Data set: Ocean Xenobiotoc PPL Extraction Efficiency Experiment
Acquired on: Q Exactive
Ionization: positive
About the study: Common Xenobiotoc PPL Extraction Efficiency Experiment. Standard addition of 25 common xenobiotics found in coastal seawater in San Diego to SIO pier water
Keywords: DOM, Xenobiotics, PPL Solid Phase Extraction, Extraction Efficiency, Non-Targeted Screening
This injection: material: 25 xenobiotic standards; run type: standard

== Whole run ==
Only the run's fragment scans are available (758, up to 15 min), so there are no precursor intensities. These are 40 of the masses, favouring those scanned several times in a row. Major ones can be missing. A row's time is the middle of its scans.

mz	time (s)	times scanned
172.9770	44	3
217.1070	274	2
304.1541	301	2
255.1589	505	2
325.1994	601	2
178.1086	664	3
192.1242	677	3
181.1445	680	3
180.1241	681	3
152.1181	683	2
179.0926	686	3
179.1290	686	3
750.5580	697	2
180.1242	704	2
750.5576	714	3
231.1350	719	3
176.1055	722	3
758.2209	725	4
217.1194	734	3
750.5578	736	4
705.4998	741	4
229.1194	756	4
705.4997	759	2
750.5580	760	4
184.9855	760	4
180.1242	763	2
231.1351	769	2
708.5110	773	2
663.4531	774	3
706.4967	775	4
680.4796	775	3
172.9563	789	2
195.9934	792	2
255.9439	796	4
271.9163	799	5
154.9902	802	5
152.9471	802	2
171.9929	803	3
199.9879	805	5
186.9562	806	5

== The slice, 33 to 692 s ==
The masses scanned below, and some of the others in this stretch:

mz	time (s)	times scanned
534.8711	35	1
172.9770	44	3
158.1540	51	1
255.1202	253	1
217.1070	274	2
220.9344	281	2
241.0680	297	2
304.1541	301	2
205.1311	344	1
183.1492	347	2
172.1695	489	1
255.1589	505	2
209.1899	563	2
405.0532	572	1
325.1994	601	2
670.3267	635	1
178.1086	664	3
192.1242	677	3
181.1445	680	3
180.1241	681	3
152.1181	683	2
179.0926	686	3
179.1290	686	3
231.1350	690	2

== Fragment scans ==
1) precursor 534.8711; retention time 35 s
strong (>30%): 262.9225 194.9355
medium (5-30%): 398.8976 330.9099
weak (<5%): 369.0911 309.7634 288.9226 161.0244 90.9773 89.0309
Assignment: Likely inorganic or metal-containing ion.

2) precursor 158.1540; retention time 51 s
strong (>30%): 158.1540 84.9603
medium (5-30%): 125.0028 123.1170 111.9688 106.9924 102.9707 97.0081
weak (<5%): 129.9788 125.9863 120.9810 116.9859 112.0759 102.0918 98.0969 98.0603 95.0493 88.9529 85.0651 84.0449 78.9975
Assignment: Best ion formula, uncertain: C9H20NO+. The call may need more than this one scan.

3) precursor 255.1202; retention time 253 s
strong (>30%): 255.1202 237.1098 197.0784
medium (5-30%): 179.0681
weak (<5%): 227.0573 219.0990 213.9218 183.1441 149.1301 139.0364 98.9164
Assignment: Ion C11H20NaO5+, likely [M+Na]+ of C11H20O5; structure open.
Peak formulas, by exact mass:
- 179.0681 C8H12NaO3+ (loss of C3H8O2)
- 197.0784 C8H14NaO4+ (loss of C3H6O)
- 237.1098 C11H18NaO4+ (loss of H2O)
- 255.1202 C11H20NaO5+ (precursor)

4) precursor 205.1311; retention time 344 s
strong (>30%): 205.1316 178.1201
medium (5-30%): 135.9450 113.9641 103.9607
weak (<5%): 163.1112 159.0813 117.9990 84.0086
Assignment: Ion C10H18N2NaO+, likely [M+Na]+ of C10H18N2O; structure open. Another ion of the same compound would help confirm this.
Peak formulas, by exact mass:
- 178.1201 C9H17NNaO+ (loss of HCN)
- 205.1316 C10H18N2NaO+ (precursor)

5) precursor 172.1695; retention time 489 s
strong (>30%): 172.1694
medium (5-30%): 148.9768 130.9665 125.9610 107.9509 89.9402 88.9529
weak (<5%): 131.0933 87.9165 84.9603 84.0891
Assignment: Best ion formula, uncertain: C10H22NO+. A better scan would help confirm this.

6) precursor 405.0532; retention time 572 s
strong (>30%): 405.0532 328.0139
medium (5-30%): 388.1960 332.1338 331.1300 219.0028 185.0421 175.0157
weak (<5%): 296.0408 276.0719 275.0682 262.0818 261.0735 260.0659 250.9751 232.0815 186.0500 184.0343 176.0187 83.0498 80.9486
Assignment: Ion C24H18ClS2+, likely [M]+ of C24H18ClS2; structure open.

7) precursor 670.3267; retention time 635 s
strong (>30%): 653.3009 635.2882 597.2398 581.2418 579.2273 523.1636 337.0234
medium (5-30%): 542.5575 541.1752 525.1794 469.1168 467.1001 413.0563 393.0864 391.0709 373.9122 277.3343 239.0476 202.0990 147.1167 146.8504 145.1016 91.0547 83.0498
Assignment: Best ion formula, uncertain: C33H54NO9P2+.
Peak formulas, by exact mass:
- 83.0498 C5H7O+
- 91.0547 C7H7+
- 145.1016 C11H13+
- 147.1167 C11H15+
- 239.0476 C11H12O4P+
- 337.0234 C11H15O8P2+
- 391.0709 C15H21O8P2+
- 393.0864 C15H23O8P2+
- 413.0563 C17H19O8P2+
- 541.1752 C25H35O9P2+
- 597.2398 C29H43O9P2+ (loss of C4H11N)
- 653.3009 C33H51O9P2+ (loss of NH3)

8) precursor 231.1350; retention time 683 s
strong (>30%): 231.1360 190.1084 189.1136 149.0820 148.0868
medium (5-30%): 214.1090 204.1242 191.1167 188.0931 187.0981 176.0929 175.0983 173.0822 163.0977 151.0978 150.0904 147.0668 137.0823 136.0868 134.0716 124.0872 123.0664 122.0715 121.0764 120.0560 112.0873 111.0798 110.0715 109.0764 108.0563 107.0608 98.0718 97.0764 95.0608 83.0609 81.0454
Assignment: Best ion formula, uncertain: C11H15N6+.
Peak formulas, by exact mass:
- 81.0454 C4H5N2+
- 83.0609 C4H7N2+
- 95.0608 C5H7N2+
- 97.0764 C5H9N2+
- 98.0718 C4H8N3+
- 107.0608 C6H7N2+
- 108.0563 C5H6N3+
- 109.0764 C6H9N2+
- 110.0715 C5H8N3+
- 112.0873 C5H10N3+
- 120.0560 C6H6N3+
- 121.0764 C7H9N2+
- 122.0715 C6H8N3+
- 123.0664 C5H7N4+
- 124.0872 C6H10N3+
- 134.0716 C7H8N3+ (loss of C4H7N3)
- 136.0868 C7H10N3+ (loss of C4H5N3)
- 137.0823 C6H9N4+ (loss of C5H6N2)
- 147.0668 C7H7N4+ (loss of C4H8N2)
- 148.0868 C8H10N3+ (loss of C3H5N3)
- 149.0820 C7H9N4+ (loss of C4H6N2)
- 151.0978 C7H11N4+ (loss of C4H4N2)
- 163.0977 C8H11N4+ (loss of C3H4N2)
- 173.0822 C9H9N4+ (loss of C2H6N2)
- 175.0983 C9H11N4+ (loss of C2H4N2)
- 176.0929 C8H10N5+ (loss of C3H5N)
- 187.0981 C10H11N4+ (loss of CH4N2)
- 188.0931 C9H10N5+ (loss of C2H5N)
- 189.1136 C10H13N4+ (loss of CH2N2)
- 190.1084 C9H12N5+ (loss of C2H3N)
- 191.1167 C9H13N5+•
- 204.1242 C10H14N5+ (loss of HCN)
- 214.1090 C11H12N5+ (loss of NH3)
- 231.1360 C11H15N6+ (precursor)

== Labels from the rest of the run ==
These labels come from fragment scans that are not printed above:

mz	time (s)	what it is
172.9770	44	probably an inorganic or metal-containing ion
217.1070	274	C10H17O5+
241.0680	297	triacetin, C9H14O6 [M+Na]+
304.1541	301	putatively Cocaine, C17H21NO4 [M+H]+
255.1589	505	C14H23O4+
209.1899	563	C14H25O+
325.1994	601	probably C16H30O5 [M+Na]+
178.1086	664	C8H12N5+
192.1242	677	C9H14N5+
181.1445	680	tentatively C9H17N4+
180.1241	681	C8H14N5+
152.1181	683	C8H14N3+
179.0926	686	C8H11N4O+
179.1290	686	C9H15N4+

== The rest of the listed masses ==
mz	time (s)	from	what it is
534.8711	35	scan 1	probably an inorganic or metal-containing ion
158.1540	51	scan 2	tentatively C9H20NO+
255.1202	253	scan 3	probably C11H20O5 [M+Na]+
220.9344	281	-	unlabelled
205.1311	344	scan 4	probably C10H18N2O [M+Na]+
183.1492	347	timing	probably [M+H]+ of the molecule that gives 205.1311 (C10H18N2O)
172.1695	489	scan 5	tentatively C10H22NO+
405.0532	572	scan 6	probably C24H18ClS2 [M]+
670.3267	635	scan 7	tentatively C33H54NO9P2+
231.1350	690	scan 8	tentatively C11H15N6+

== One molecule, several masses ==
- At 344 s, 2 masses probably come from one molecule, C10H18N2O: 205.1311 [M+Na]+ and 183.1492 [M+H]+.